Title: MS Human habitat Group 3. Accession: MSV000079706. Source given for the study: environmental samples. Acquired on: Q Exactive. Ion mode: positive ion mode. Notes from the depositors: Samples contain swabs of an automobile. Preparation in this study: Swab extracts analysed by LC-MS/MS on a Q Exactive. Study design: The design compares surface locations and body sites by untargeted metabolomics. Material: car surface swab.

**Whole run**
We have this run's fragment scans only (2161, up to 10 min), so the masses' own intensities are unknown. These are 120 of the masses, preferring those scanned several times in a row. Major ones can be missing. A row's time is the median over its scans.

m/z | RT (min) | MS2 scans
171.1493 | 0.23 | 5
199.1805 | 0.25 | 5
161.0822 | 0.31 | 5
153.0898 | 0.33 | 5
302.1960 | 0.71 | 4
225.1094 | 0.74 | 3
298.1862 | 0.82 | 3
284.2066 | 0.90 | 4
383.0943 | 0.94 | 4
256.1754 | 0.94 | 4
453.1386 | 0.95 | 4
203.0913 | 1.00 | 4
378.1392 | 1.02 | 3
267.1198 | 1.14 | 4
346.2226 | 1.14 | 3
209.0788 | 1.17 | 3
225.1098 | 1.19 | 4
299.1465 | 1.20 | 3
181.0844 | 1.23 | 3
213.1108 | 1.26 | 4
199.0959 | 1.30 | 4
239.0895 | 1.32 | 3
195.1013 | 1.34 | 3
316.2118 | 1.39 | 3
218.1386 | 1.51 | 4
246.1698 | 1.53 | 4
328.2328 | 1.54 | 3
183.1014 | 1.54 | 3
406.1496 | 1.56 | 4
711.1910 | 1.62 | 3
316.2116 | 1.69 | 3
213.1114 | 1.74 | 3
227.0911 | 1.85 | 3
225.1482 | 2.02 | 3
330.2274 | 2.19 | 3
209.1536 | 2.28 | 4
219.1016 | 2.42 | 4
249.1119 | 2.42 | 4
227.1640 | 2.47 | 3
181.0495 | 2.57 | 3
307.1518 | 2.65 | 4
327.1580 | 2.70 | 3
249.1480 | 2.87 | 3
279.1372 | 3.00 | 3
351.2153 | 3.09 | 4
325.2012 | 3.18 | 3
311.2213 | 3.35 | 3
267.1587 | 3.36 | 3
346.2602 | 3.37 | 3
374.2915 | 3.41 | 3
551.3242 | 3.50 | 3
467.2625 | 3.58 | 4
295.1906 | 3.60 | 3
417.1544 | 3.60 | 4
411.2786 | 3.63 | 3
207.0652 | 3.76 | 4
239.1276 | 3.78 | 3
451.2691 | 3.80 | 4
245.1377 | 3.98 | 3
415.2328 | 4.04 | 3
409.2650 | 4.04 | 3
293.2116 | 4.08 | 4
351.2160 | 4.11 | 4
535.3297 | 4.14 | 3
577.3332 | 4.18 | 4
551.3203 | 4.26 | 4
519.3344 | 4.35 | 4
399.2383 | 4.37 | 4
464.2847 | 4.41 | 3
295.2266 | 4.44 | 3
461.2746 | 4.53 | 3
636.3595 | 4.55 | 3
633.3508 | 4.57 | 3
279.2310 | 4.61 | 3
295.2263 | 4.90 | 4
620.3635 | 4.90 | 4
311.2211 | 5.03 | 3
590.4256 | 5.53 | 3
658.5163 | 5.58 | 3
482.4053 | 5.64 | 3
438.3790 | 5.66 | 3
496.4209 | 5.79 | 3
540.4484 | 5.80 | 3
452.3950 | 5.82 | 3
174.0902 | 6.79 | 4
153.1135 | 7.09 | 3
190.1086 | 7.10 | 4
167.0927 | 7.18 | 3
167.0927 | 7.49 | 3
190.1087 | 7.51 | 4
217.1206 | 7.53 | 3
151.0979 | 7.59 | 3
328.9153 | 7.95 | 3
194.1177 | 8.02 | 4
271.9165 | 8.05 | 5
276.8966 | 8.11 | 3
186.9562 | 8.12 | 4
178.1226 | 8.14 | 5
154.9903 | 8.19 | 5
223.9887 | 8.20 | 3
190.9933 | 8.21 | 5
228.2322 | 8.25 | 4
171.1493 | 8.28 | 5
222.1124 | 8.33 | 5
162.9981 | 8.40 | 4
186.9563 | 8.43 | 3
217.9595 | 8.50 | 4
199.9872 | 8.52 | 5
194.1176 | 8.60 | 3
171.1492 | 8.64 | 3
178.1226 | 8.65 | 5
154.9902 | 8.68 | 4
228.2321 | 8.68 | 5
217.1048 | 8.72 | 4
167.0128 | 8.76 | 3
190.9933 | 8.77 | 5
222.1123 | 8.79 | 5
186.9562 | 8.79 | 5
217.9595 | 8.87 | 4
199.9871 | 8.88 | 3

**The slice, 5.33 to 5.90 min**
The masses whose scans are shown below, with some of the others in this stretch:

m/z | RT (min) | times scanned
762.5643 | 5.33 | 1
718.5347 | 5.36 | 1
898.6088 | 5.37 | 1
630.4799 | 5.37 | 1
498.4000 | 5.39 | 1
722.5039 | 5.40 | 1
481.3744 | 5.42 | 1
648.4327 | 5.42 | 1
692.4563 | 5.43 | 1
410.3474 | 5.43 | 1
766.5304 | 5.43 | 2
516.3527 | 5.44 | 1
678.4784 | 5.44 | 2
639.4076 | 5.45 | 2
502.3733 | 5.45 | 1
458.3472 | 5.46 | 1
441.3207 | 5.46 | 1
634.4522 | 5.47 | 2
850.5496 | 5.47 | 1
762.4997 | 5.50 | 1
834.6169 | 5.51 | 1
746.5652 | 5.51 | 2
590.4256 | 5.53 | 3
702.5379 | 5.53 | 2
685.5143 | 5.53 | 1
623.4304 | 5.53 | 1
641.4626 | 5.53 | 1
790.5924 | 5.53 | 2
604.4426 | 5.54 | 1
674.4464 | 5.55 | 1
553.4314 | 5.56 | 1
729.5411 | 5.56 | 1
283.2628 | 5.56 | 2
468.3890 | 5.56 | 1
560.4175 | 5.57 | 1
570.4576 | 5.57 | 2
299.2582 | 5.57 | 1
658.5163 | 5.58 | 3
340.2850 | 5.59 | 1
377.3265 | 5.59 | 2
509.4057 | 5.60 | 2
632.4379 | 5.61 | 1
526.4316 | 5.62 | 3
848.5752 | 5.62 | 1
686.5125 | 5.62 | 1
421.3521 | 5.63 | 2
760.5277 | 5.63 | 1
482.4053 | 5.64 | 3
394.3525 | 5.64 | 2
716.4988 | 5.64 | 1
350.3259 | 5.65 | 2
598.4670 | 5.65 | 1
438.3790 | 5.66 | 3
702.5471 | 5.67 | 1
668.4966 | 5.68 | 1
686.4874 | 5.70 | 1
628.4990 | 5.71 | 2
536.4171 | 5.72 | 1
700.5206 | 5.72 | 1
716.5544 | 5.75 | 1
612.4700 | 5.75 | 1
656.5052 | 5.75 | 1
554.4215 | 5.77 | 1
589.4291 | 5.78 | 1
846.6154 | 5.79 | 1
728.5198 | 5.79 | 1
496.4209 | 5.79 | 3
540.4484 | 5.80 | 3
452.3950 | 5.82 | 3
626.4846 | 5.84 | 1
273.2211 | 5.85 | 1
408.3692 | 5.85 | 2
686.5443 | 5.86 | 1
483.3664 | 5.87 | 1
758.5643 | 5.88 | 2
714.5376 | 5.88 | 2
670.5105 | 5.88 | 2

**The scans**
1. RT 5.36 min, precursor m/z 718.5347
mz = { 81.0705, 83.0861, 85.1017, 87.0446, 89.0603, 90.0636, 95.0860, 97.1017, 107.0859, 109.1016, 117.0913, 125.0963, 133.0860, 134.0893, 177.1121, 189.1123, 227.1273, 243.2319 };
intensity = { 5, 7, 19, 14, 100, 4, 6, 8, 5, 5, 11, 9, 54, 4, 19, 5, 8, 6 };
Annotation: C35H76NO13+; most likely C35H72O13 as [M+NH4]+. No structure assigned. This scan alone may not settle the call. Estimated probability 0.72.
Possible structures for C35H72O13 [M+NH4]+ (probability):
CCCCCCCCCCCOCCOCCOCCOCCOCCOCCOCCOCCOCCOCCOCCOCCO: 0.35
none of these: 0.65
Assigned peaks:
243.2319: C15H31O2+
227.1273: C12H19O4+
189.1123: C9H17O4+
177.1121: C8H17O4+
133.0860: C6H13O3+
117.0913: C6H13O2+
109.1016: C8H13+
107.0859: C8H11+
97.1017: C7H13+
95.0860: C7H11+
89.0603: C4H9O2+
87.0446: C4H7O2+
85.1017: C6H13+
83.0861: C6H11+
81.0705: C6H9+

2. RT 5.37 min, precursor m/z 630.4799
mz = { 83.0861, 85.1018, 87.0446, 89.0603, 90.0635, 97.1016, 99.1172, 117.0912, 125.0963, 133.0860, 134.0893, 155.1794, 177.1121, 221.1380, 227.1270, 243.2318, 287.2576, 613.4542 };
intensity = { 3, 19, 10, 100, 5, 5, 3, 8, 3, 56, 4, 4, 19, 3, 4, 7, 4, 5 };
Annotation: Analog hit: Polidocanol | CCCCCCCCCCCCOCCOCCOCCOCCOCCOCCOCCOCCOCCO | [M+NH4]+ | delta +30.0106 | +CH2O. Ion C31H68NO11+, neutral C31H64O11. The scaffold is a hypothesis.
Assigned peaks:
613.4542: C31H65O11+ (loss of NH3)
287.2576: C17H35O3+
243.2318: C15H31O2+
221.1380: C10H21O5+
177.1121: C8H17O4+
133.0860: C6H13O3+
117.0912: C6H13O2+
99.1172: C7H15+
97.1016: C7H13+
89.0603: C4H9O2+
87.0446: C4H7O2+
85.1018: C6H13+
83.0861: C6H11+

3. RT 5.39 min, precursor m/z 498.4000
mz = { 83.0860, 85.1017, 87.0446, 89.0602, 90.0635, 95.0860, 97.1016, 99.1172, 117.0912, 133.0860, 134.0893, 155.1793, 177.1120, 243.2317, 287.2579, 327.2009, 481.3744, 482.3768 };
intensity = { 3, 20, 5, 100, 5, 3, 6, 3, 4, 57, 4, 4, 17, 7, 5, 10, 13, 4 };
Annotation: Tentatively CCCCCCCCCCCOCCOCCOCCOCCOCCOCCOCCO or a related isomer (C25H52O8, [M+NH4]+). Estimated probability 0.56.
Assigned peaks:
481.3744: C25H53O8+ (loss of NH3)
327.2009: C14H31O8+
243.2317: C15H31O2+
177.1120: C8H17O4+
133.0860: C6H13O3+
117.0912: C6H13O2+
97.1016: C7H13+
89.0602: C4H9O2+
87.0446: C4H7O2+
85.1017: C6H13+

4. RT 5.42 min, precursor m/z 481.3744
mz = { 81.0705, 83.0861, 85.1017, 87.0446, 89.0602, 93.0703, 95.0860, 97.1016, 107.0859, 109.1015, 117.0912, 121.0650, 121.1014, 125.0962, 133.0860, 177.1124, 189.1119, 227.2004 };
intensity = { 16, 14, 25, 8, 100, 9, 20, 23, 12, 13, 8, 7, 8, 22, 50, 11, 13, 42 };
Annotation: Comes out with scan 3, and the two masses fit one molecule, C25H52O8, as [M+NH4]+ there and [M+H]+ here. So this ion is probably C25H53O8+.
Assigned peaks:
227.2004: C14H27O2+
189.1119: C9H17O4+
177.1124: C8H17O4+
133.0860: C6H13O3+
121.0650: C8H9O+
117.0912: C6H13O2+
109.1015: C8H13+
107.0859: C8H11+
97.1016: C7H13+
95.0860: C7H11+
93.0703: C7H9+
89.0602: C4H9O2+
87.0446: C4H7O2+
85.1017: C6H13+
83.0861: C6H11+
81.0705: C6H9+

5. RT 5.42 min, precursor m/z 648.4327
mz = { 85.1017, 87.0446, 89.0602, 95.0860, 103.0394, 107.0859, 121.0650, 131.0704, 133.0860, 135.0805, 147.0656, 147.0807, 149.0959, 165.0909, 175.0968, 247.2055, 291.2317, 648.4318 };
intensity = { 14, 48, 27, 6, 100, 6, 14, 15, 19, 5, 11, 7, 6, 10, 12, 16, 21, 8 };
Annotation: C33H62NO11+; most likely C33H58O11 as [M+NH4]+. No structure assigned. Estimated probability 0.97.
Possible structures for C33H58O11 [M+NH4]+ (probability):
CCCCCCCCCc1ccc(OCCOCCOCCOCCOCCOCCOCCOCCOCC(=O)O)cc1 (in silico): 0.11
CCC(C)CCC(CC)c1ccc(OCCOCCOCCOCCOCCOCCOCCOCCOCC(=O)O)cc1: 0.05
none of these: 0.84
Assigned peaks:
648.4318: C33H62NO11+ precursor
291.2317: C19H31O2+
247.2055: C17H27O+
175.0968: C8H15O4+
165.0909: C10H13O2+
147.0807: C10H11O+
147.0656: C6H11O4+
133.0860: C6H13O3+
131.0704: C6H11O3+
121.0650: C8H9O+
107.0859: C8H11+
103.0394: C4H7O3+
95.0860: C7H11+
89.0602: C4H9O2+
87.0446: C4H7O2+
85.1017: C6H13+

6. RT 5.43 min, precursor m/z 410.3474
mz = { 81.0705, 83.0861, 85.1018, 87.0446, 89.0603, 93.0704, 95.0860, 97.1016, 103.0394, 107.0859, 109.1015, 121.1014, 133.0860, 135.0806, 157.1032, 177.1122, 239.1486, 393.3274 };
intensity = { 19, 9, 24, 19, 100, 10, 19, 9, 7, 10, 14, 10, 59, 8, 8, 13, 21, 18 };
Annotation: C21H48NO6+; most likely C21H44O6 as [M+NH4]+. No structure assigned. Estimated probability 0.92.
Possible structures for C21H44O6 [M+NH4]+ (probability):
2-[2-[2-[2-(2-undecoxyethoxy)ethoxy]ethoxy]ethoxy]ethanol, CCCCCCCCCCCOCCOCCOCCOCCOCCO: 0.22
CCCCCCCCCC(C)OCCOCCOCCOCCOCCO: 0.13
none of these: 0.65
Assigned peaks:
239.1486: C10H23O6+
109.1015: C8H13+
107.0859: C8H11+
103.0394: C4H7O3+
97.1016: C7H13+
95.0860: C7H11+
93.0704: C7H9+
87.0446: C4H7O2+
85.1018: C6H13+
83.0861: C6H11+
81.0705: C6H9+

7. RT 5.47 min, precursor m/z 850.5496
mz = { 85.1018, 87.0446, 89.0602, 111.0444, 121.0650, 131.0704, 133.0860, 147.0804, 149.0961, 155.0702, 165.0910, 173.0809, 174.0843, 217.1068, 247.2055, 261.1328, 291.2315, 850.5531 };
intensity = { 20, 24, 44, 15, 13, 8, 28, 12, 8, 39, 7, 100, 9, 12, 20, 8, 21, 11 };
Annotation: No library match. No formula scored well. Small ions: 155.0702 C8H11O3+, 133.0860 C6H13O3+, 131.0704 C6H11O3+, 121.0650 C8H9O+, 111.0444 C6H7O2+, 89.0602 C4H9O2+, 87.0446 C4H7O2+, 85.1018 C6H13+. Possible markers: 133.0860 (polyethylene glycol unit), 89.0602 (polyethylene glycol unit).

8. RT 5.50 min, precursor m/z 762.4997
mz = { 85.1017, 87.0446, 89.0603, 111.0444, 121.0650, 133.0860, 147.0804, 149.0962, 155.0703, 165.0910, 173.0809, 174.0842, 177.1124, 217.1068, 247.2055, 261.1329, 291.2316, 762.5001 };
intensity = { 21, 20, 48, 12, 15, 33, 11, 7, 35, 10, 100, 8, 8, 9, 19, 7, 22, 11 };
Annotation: Tentatively CCCCCCCCCc1ccc(OCCOCCOCCOCCOCCOCCOCCOCCOCCOC(=O)CCCCC(=O)O)cc1 (C39H68O13, [M+NH4]+). Estimated probability 0.53.
Possible structures for C39H68O13 [M+NH4]+ (probability):
CCCCCCCCCc1ccc(OCCOCCOCCOCCOCCOCCOCCOCCOCCOC(=O)CCCCC(=O)O)cc1: 0.53
none of these: 0.47
Assigned peaks:
762.5001: C39H72NO13+ precursor
291.2316: C19H31O2+
261.1329: C12H21O6+
247.2055: C17H27O+
217.1068: C10H17O5+
177.1124: C8H17O4+
173.0809: C8H13O4+
165.0910: C10H13O2+
155.0703: C8H11O3+
147.0804: C10H11O+
133.0860: C6H13O3+
121.0650: C8H9O+
111.0444: C6H7O2+
89.0603: C4H9O2+
87.0446: C4H7O2+
85.1017: C6H13+

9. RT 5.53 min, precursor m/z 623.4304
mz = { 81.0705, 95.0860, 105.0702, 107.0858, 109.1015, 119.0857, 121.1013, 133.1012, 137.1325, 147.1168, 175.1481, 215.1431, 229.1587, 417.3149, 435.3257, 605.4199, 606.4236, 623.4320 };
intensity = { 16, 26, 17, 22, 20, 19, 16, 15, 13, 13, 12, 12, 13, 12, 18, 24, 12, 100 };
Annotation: Composition C39H59O6+; not identified further. Estimated probability 0.97.
Assigned peaks:
623.4320: C39H59O6+ precursor
605.4199: C39H57O5+ (loss of H2O)
435.3257: C30H43O2+
417.3149: C30H41O+
229.1587: C16H21O+
215.1431: C15H19O+
175.1481: C13H19+
147.1168: C11H15+
137.1325: C10H17+
133.1012: C10H13+
119.0857: C9H11+
109.1015: C8H13+
107.0858: C8H11+
105.0702: C8H9+
95.0860: C7H11+
81.0705: C6H9+

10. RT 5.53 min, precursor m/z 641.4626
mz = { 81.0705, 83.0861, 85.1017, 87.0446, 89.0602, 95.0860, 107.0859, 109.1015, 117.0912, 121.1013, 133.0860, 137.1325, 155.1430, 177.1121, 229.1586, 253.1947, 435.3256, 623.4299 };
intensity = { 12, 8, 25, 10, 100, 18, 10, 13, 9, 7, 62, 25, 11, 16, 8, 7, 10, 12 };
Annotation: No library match. No formula scored well. Small ions: 155.1430 C10H19O+, 137.1325 C10H17+, 133.0860 C6H13O3+, 117.0912 C6H13O2+, 109.1015 C8H13+, 107.0859 C8H11+, 95.0860 C7H11+, 89.0602 C4H9O2+, 87.0446 C4H7O2+, 85.1017 C6H13+, 83.0861 C6H11+, 81.0705 C6H9+. Possible markers: 133.0860 (polyethylene glycol unit), 89.0602 (polyethylene glycol unit).

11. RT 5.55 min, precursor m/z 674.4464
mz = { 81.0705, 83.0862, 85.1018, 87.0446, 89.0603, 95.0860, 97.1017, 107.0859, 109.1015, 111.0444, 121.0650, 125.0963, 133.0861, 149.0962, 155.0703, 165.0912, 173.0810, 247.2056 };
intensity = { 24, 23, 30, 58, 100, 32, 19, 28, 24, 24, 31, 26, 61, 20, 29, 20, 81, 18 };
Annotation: Ion formula probably C35H64NO11+. Another ion of the same compound would help confirm this. Estimated probability 0.65.
Assigned peaks:
247.2056: C17H27O+
173.0810: C8H13O4+
165.0912: C10H13O2+
155.0703: C8H11O3+
133.0861: C6H13O3+
121.0650: C8H9O+
111.0444: C6H7O2+
109.1015: C8H13+
107.0859: C8H11+
97.1017: C7H13+
95.0860: C7H11+
89.0603: C4H9O2+
87.0446: C4H7O2+
85.1018: C6H13+
83.0862: C6H11+
81.0705: C6H9+

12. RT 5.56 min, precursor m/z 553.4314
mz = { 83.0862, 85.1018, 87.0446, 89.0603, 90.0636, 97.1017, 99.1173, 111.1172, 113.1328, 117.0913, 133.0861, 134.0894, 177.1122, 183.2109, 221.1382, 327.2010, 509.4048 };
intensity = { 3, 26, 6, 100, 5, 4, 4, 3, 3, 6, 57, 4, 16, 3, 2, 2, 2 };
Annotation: Composition C29H61O9+; not identified further. Estimated probability 0.98.
Assigned peaks:
177.1122: C8H17O4+
133.0861: C6H13O3+
117.0913: C6H13O2+
89.0603: C4H9O2+
87.0446: C4H7O2+
85.1018: C6H13+

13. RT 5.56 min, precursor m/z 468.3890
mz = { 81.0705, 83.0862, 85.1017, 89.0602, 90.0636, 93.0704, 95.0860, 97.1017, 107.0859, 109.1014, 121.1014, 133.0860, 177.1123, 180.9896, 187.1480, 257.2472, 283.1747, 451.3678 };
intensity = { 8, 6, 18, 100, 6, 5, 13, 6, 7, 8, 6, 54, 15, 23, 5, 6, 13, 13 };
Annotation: C24H54NO7+; most likely C24H50O7 as [M+NH4]+. No structure assigned. Estimated probability 0.92.
Possible structures for C24H50O7 [M+NH4]+ (probability):
Hexaethylene glycol monododecyl ether, CCCCCCCCCCCCOCCOCCOCCOCCOCCOCCO: 0.44
none of these: 0.56
Assigned peaks:
283.1747: C12H27O7+
257.2472: C16H33O2+
187.1480: C14H19+
109.1014: C8H13+
107.0859: C8H11+
97.1017: C7H13+
95.0860: C7H11+
93.0704: C7H9+
85.1017: C6H13+
83.0862: C6H11+
81.0705: C6H9+

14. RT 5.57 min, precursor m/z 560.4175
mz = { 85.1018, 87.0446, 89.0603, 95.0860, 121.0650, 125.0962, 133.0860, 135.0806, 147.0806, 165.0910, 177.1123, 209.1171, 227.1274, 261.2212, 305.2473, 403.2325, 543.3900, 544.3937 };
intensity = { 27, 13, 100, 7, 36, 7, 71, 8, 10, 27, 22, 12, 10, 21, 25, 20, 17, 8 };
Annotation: C30H58NO8+; most likely C30H54O8 as [M+NH4]+. No structure assigned. Estimated probability 0.97.
Assigned peaks:
543.3900: C30H55O8+ (loss of NH3)
403.2325: C20H35O8+
305.2473: C20H33O2+
261.2212: C18H29O+
227.1274: C12H19O4+
209.1171: C12H17O3+
165.0910: C10H13O2+
147.0806: C10H11O+
121.0650: C8H9O+
95.0860: C7H11+
87.0446: C4H7O2+
85.1018: C6H13+

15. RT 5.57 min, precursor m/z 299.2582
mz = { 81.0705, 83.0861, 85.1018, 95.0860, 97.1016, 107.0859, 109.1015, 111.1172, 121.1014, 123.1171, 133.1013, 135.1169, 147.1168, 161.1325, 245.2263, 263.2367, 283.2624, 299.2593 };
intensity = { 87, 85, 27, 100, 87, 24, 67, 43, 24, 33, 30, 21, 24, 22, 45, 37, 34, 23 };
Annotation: Composition C18H35O3+; not identified further. Estimated probability 1.00.
Assigned peaks:
299.2593: C18H35O3+ precursor
263.2367: C18H31O+ (loss of 2 H2O)
245.2263: C18H29+ (loss of 3 H2O)
161.1325: C12H17+
147.1168: C11H15+
135.1169: C10H15+
133.1013: C10H13+
123.1171: C9H15+
111.1172: C8H15+
109.1015: C8H13+
107.0859: C8H11+
97.1016: C7H13+
95.0860: C7H11+
85.1018: C6H13+
83.0861: C6H11+
81.0705: C6H9+

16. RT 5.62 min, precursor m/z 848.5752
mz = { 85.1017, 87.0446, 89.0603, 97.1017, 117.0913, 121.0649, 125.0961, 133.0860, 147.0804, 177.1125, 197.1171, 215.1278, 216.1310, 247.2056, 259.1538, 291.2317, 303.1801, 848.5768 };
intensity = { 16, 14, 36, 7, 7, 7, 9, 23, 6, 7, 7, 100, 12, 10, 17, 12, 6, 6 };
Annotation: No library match. No formula scored well. Small ions: 133.0860 C6H13O3+, 121.0649 C8H9O+, 117.0913 C6H13O2+, 97.1017 C7H13+, 89.0603 C4H9O2+, 87.0446 C4H7O2+, 85.1017 C6H13+. Possible markers: 133.0860 (polyethylene glycol unit), 89.0603 (polyethylene glycol unit).

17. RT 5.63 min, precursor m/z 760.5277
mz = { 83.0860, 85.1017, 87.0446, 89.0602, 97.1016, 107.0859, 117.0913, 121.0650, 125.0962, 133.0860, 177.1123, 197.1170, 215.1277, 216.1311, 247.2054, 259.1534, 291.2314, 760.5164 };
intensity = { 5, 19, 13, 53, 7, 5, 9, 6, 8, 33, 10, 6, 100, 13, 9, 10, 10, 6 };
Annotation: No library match. No formula scored well. Small ions: 133.0860 C6H13O3+, 121.0650 C8H9O+, 117.0913 C6H13O2+, 107.0859 C8H11+, 97.1016 C7H13+, 89.0602 C4H9O2+, 87.0446 C4H7O2+, 85.1017 C6H13+, 83.0860 C6H11+. Possible markers: 133.0860 (polyethylene glycol unit), 89.0602 (polyethylene glycol unit).

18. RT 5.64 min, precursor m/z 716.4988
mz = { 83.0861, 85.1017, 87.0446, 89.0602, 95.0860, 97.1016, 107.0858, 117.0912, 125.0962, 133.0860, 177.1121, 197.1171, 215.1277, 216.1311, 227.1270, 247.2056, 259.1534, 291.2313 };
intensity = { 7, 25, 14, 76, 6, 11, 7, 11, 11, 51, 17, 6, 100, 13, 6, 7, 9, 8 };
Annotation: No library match. No formula scored well. Small ions: 133.0860 C6H13O3+, 117.0912 C6H13O2+, 107.0858 C8H11+, 97.1016 C7H13+, 95.0860 C7H11+, 89.0602 C4H9O2+, 87.0446 C4H7O2+, 85.1017 C6H13+, 83.0861 C6H11+. Possible markers: 133.0860 (polyethylene glycol unit), 89.0602 (polyethylene glycol unit).

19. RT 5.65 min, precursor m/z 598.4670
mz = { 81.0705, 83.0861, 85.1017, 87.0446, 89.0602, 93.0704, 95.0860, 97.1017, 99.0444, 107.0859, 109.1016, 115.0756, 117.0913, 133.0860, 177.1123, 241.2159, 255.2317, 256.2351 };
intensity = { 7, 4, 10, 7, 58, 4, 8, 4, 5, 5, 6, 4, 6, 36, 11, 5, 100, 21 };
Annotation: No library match. Tentative formulas, best first: C34H64NO7+, score 0.78. Assuming C34H64NO7+: fragment formulas: 255.2317 C16H31O2+, 241.2159 C15H29O2+, 117.0913 C6H13O2+, 109.1016 C8H13+, 107.0859 C8H11+, 99.0444 C5H7O2+, 97.1017 C7H13+, 95.0860 C7H11+, 87.0446 C4H7O2+, 85.1017 C6H13+, 83.0861 C6H11+, 81.0705 C6H9+.

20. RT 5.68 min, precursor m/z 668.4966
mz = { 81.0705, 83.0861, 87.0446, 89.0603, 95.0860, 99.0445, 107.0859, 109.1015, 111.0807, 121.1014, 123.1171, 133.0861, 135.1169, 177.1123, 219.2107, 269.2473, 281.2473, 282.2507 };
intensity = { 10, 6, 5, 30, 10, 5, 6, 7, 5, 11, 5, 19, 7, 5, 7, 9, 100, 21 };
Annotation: C34H70NO11+; most likely C34H66O11 as [M+NH4]+. No structure assigned. Estimated probability 0.78.
Possible structures for C34H66O11 [M+NH4]+ (probability):
CCCCCCC=CCCCCCCCC(=O)OCCOCCOCCOCCOCCOCCOCCOCCOCCO (in silico): 0.20
none of these: 0.80
Assigned peaks:
281.2473: C18H33O2+
269.2473: C17H33O2+
219.2107: C16H27+
177.1123: C8H17O4+
135.1169: C10H15+
133.0861: C6H13O3+
123.1171: C9H15+
111.0807: C7H11O+
109.1015: C8H13+
107.0859: C8H11+
99.0445: C5H7O2+
95.0860: C7H11+
89.0603: C4H9O2+
87.0446: C4H7O2+
83.0861: C6H11+
81.0705: C6H9+

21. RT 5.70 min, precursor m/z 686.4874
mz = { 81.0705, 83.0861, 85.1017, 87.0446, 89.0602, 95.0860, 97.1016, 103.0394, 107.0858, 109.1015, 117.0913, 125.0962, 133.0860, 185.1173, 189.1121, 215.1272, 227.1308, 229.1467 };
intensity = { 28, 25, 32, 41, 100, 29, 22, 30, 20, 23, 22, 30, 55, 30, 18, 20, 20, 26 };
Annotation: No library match. No formula scored well. Small ions: 133.0860 C6H13O3+, 117.0913 C6H13O2+, 109.1015 C8H13+, 107.0858 C8H11+, 103.0394 C4H7O3+, 97.1016 C7H13+, 95.0860 C7H11+, 89.0602 C4H9O2+, 87.0446 C4H7O2+, 85.1017 C6H13+, 83.0861 C6H11+, 81.0705 C6H9+. Possible markers: 133.0860 (polyethylene glycol unit), 89.0602 (polyethylene glycol unit).

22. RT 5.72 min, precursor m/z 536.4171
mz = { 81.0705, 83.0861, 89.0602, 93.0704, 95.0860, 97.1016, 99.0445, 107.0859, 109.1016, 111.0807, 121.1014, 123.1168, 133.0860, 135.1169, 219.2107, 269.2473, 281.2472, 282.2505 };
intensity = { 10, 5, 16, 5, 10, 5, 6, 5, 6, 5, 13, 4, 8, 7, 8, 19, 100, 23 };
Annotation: C28H58NO8+; most likely C28H54O8 as [M+NH4]+. No structure assigned. Estimated probability 0.80.
Possible structures for C28H54O8 [M+NH4]+ (probability):
CCCCCCC=CCCCCCCCC(=O)OCCOCCOCCOCCOCCOCCO (in silico): 0.20
none of these: 0.80
Assigned peaks:
281.2472: C18H33O2+
269.2473: C17H33O2+
219.2107: C16H27+
135.1169: C10H15+
111.0807: C7H11O+
109.1016: C8H13+
107.0859: C8H11+
99.0445: C5H7O2+
97.1016: C7H13+
95.0860: C7H11+
93.0704: C7H9+
83.0861: C6H11+
81.0705: C6H9+

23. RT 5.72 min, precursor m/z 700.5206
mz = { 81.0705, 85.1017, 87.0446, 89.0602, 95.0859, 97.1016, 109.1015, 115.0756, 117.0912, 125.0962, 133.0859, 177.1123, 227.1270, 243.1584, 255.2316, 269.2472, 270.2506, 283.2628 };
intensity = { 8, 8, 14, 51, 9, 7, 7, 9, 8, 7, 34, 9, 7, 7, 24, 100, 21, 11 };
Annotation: C35H74NO12+; most likely C35H70O12 as [M+NH4]+. No structure assigned. Estimated probability 0.86.
Possible structures for C35H70O12 [M+NH4]+ (probability):
CCCCCCCCCCCCCCC(=O)OCCOCCOCCOCCOCCOCCOCCOCCOCCOCCO (in silico): 0.16
CC(C)CCCCCCCCCCCC(=O)OCCOCCOCCOCCOCCOCCOCCOCCOCCOCCO (in silico): 0.03
none of these: 0.81
Assigned peaks:
283.2628: C18H35O2+
269.2472: C17H33O2+
255.2316: C16H31O2+
243.1584: C13H23O4+
177.1123: C8H17O4+
133.0859: C6H13O3+
117.0912: C6H13O2+
115.0756: C6H11O2+
109.1015: C8H13+
97.1016: C7H13+
95.0859: C7H11+
89.0602: C4H9O2+
87.0446: C4H7O2+
85.1017: C6H13+
81.0705: C6H9+

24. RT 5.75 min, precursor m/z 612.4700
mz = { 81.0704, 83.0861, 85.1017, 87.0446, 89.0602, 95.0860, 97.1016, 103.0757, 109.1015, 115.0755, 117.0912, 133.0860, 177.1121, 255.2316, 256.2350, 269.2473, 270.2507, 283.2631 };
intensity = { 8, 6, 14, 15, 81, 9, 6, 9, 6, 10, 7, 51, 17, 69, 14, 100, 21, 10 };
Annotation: C31H66NO10+; most likely C31H62O10 as [M+NH4]+. No structure assigned. This scan alone may not settle the call. Estimated probability 0.87.
Possible structures for C31H62O10 [M+NH4]+ (probability):
CCCCCCCCCCCCCCC(=O)OCCOCCOCCOCCOCCOCCOCCOCCO (in silico): 0.13
none of these: 0.87
Assigned peaks:
283.2631: C18H35O2+
269.2473: C17H33O2+
255.2316: C16H31O2+
177.1121: C8H17O4+
133.0860: C6H13O3+
117.0912: C6H13O2+
115.0755: C6H11O2+
109.1015: C8H13+
103.0757: C5H11O2+
97.1016: C7H13+
95.0860: C7H11+
89.0602: C4H9O2+
87.0446: C4H7O2+
85.1017: C6H13+
83.0861: C6H11+
81.0704: C6H9+

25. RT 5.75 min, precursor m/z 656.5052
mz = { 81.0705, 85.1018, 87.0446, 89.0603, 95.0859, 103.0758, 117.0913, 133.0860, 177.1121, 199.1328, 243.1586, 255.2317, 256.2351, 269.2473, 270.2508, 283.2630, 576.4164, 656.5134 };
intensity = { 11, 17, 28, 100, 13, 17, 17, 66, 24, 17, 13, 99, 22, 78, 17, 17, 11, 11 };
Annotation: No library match. No formula scored well. Small ions: 133.0860 C6H13O3+, 117.0913 C6H13O2+, 103.0758 C5H11O2+, 95.0859 C7H11+, 89.0603 C4H9O2+, 87.0446 C4H7O2+, 85.1018 C6H13+, 81.0705 C6H9+. Possible markers: 133.0860 (polyethylene glycol unit), 89.0603 (polyethylene glycol unit).

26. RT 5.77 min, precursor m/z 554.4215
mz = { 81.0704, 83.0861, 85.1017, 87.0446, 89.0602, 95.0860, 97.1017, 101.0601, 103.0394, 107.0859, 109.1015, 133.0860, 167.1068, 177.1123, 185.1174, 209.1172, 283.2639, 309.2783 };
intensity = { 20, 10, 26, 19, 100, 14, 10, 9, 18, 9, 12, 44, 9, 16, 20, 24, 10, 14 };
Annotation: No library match. No formula scored well. Small ions: 133.0860 C6H13O3+, 109.1015 C8H13+, 107.0859 C8H11+, 103.0394 C4H7O3+, 101.0601 C5H9O2+, 97.1017 C7H13+, 95.0860 C7H11+, 89.0602 C4H9O2+, 87.0446 C4H7O2+, 85.1017 C6H13+, 83.0861 C6H11+, 81.0704 C6H9+. Possible markers: 133.0860 (polyethylene glycol unit), 89.0602 (polyethylene glycol unit).

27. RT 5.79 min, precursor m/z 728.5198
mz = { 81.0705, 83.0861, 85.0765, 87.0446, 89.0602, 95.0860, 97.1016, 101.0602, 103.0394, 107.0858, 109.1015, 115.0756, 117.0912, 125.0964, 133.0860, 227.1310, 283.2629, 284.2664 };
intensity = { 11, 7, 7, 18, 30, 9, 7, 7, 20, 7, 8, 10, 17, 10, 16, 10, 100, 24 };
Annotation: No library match. No formula scored well. Small ions: 133.0860 C6H13O3+, 117.0912 C6H13O2+, 115.0756 C6H11O2+, 109.1015 C8H13+, 107.0858 C8H11+, 103.0394 C4H7O3+, 101.0602 C5H9O2+, 97.1016 C7H13+, 95.0860 C7H11+, 89.0602 C4H9O2+, 87.0446 C4H7O2+, 85.0765 C4H9N2+, 83.0861 C6H11+, 81.0705 C6H9+. Possible markers: 133.0860 (polyethylene glycol unit), 89.0602 (polyethylene glycol unit).

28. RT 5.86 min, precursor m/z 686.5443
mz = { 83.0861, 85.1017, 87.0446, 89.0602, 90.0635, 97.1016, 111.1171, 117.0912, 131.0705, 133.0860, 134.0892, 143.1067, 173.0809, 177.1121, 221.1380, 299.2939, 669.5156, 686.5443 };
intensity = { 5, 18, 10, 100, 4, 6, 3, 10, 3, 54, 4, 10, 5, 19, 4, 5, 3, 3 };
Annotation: Tentatively CCCCCCCCCCCCCCCOCCOCCOCCOCCOCCOCCOCCOCCOCCOCCO or a related isomer (C35H72O11, [M+NH4]+). Estimated probability 0.52. Likely class: Organooxygen compounds.
Possible structures for C35H72O11 [M+NH4]+ (probability):
CCCCCCCCCCCCCCCOCCOCCOCCOCCOCCOCCOCCOCCOCCOCCO: 0.40
none of these: 0.60
Assigned peaks:
686.5443: C35H76NO11+ precursor
299.2939: C19H39O2+
221.1380: C10H21O5+
177.1121: C8H17O4+
173.0809: C8H13O4+
143.1067: C8H15O2+
133.0860: C6H13O3+
117.0912: C6H13O2+
97.1016: C7H13+
89.0602: C4H9O2+
87.0446: C4H7O2+
85.1017: C6H13+
83.0861: C6H11+

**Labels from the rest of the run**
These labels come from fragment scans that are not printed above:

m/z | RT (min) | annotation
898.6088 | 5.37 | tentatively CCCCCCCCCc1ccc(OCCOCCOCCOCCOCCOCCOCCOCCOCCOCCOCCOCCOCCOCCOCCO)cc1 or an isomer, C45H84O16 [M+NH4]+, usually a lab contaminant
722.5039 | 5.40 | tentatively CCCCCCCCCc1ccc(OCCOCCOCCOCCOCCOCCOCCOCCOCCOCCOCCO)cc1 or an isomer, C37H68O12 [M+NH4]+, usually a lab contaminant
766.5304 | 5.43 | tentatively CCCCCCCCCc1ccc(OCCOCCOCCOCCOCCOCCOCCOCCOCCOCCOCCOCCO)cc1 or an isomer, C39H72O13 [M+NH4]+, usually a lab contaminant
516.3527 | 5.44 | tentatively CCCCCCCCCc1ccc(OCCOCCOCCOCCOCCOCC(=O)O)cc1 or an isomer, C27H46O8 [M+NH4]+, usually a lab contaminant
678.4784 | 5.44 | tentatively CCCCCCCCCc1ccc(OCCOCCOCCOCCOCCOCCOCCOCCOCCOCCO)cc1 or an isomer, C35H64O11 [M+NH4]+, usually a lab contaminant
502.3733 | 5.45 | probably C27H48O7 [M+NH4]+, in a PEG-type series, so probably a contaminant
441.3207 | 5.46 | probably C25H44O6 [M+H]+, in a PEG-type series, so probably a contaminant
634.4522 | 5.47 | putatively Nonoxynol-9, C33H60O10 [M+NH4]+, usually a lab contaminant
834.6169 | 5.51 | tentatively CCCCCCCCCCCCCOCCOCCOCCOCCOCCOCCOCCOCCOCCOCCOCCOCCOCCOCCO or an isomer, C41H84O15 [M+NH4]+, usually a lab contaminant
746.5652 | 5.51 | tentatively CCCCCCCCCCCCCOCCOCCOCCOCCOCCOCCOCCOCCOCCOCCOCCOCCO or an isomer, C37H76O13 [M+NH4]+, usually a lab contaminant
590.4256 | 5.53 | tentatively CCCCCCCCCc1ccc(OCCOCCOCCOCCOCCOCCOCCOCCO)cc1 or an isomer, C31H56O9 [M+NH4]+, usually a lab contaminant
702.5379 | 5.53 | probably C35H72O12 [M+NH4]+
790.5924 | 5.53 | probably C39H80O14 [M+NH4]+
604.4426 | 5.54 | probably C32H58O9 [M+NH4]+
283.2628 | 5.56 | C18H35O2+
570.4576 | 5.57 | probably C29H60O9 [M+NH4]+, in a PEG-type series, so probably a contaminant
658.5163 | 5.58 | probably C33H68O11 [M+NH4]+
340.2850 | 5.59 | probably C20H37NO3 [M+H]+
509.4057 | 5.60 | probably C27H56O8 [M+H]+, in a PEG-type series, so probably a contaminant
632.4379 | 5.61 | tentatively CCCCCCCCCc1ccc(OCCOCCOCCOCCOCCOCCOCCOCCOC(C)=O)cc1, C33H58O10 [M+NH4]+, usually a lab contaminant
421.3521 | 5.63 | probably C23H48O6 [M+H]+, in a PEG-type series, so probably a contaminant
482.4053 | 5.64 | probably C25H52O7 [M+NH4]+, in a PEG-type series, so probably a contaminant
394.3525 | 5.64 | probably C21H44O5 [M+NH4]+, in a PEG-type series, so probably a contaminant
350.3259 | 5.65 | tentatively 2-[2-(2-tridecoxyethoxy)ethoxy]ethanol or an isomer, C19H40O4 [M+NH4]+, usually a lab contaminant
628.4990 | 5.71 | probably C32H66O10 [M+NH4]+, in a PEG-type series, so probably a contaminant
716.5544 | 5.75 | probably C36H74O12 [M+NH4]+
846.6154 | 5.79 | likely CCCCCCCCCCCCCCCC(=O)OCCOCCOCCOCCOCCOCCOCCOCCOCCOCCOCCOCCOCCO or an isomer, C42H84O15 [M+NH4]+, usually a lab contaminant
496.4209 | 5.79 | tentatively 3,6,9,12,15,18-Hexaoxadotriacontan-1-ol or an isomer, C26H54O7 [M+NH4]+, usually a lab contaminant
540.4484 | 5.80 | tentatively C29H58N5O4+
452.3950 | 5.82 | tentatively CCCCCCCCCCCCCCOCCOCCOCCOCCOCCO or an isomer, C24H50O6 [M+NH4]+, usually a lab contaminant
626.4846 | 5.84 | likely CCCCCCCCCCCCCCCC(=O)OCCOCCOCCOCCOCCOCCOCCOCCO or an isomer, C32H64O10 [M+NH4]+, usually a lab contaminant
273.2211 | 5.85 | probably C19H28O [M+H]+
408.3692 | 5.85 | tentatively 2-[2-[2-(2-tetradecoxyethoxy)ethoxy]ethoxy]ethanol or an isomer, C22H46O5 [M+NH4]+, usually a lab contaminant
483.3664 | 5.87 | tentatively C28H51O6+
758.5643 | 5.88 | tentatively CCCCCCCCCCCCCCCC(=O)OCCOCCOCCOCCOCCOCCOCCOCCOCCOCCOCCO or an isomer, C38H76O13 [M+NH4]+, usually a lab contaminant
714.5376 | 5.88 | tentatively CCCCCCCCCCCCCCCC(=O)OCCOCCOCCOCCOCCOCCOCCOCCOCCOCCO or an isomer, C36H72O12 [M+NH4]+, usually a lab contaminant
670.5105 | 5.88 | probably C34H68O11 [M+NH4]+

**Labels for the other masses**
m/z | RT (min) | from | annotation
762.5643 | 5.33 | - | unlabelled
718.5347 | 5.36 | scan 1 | probably C35H72O13 [M+NH4]+, in a PEG-type series, so probably a contaminant
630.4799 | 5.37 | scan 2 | probably C31H64O11 [M+NH4]+, in a PEG-type series, so probably a contaminant
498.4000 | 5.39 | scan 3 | tentatively CCCCCCCCCCCOCCOCCOCCOCCOCCOCCOCCO or an isomer, C25H52O8 [M+NH4]+, usually a lab contaminant
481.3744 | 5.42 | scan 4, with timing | probably [M+H]+ of the molecule that gives 498.4000 (tentatively CCCCCCCCCCCOCCOCCOCCOCCOCCOCCOCCO or an isomer), usually a lab contaminant
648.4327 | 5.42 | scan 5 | probably C33H58O11 [M+NH4]+
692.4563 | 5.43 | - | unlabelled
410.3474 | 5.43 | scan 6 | probably C21H44O6 [M+NH4]+, in a PEG-type series, so probably a contaminant
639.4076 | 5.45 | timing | probably [M+Na]+ of the molecule that gives 634.4522 (putatively Nonoxynol-9), usually a lab contaminant
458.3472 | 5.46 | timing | probably [M+NH4]+ of the molecule that gives 441.3207 (C25H44O6), in a PEG-type series, so probably a contaminant
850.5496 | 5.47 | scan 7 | unlabelled
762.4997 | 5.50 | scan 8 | tentatively CCCCCCCCCc1ccc(OCCOCCOCCOCCOCCOCCOCCOCCOCCOC(=O)CCCCC(=O)O)cc1, C39H68O13 [M+NH4]+, usually a lab contaminant
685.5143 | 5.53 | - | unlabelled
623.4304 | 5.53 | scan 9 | C39H59O6+
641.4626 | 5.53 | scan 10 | unlabelled
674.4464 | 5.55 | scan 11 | tentatively C35H64NO11+
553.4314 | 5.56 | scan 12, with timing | probably [M+H]+ of the molecule that gives 570.4576 (C29H60O9), in a PEG-type series, so probably a contaminant
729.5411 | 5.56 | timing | probably [M+H]+ of the molecule that gives 746.5652 (C37H76O13), usually a lab contaminant
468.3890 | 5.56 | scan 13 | probably C24H50O7 [M+NH4]+
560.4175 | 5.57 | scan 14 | probably C30H54O8 [M+NH4]+
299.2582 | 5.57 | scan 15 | C18H35O3+
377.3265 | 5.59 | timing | probably [M+H]+ of the molecule that gives 394.3525 (C21H44O5), in a PEG-type series, so probably a contaminant
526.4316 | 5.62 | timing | probably [M+NH4]+ of the molecule that gives 509.4057 (C27H56O8), in a PEG-type series, so probably a contaminant
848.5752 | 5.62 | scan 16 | unlabelled
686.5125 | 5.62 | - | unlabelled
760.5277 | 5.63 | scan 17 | unlabelled
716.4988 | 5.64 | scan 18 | unlabelled
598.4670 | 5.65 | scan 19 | unlabelled
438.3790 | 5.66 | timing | probably [M+NH4]+ of the molecule that gives 421.3521 (C23H48O6), in a PEG-type series, so probably a contaminant
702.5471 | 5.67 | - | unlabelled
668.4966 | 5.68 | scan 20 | probably C34H66O11 [M+NH4]+
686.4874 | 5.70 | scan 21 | unlabelled
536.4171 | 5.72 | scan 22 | probably C28H54O8 [M+NH4]+
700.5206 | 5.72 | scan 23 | probably C35H70O12 [M+NH4]+
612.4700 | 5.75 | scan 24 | probably C31H62O10 [M+NH4]+
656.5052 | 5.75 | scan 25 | unlabelled
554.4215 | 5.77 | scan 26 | unlabelled
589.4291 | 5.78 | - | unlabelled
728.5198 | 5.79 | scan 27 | unlabelled
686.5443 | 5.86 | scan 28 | tentatively CCCCCCCCCCCCCCCOCCOCCOCCOCCOCCOCCOCCOCCOCCOCCO or an isomer, C35H72O11 [M+NH4]+, usually a lab contaminant

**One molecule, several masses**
- At 5.39 min, 2 masses probably come from one molecule, tentatively CCCCCCCCCCCOCCOCCOCCOCCOCCOCCOCCO or an isomer (C25H52O8), usually a lab contaminant: 498.4000 [M+NH4]+ and 481.3744 [M+H]+.
- At 5.46 min, 2 masses probably come from one molecule, C25H44O6, in a PEG-type series, so probably a contaminant: 441.3207 [M+H]+ and 458.3472 [M+NH4]+.
- At 5.47 min, 2 masses probably come from one molecule, putatively Nonoxynol-9 (C33H60O10), usually a lab contaminant: 634.4522 [M+NH4]+ and 639.4076 [M+Na]+.
- At 5.51 min, 2 masses probably come from one molecule, tentatively CCCCCCCCCCCCCOCCOCCOCCOCCOCCOCCOCCOCCOCCOCCOCCOCCO or an isomer (C37H76O13), usually a lab contaminant: 746.5652 [M+NH4]+ and 729.5411 [M+H]+.
- At 5.57 min, 2 masses probably come from one molecule, C29H60O9, in a PEG-type series, so probably a contaminant: 570.4576 [M+NH4]+ and 553.4314 [M+H]+.
- At 5.60 min, 2 masses probably come from one molecule, C27H56O8, in a PEG-type series, so probably a contaminant: 509.4057 [M+H]+ and 526.4316 [M+NH4]+.
- At 5.63 min, 2 masses probably come from one molecule, C23H48O6, in a PEG-type series, so probably a contaminant: 421.3521 [M+H]+ and 438.3790 [M+NH4]+.
- At 5.64 min, 2 masses probably come from one molecule, C21H44O5, in a PEG-type series, so probably a contaminant: 394.3525 [M+NH4]+ and 377.3265 [M+H]+.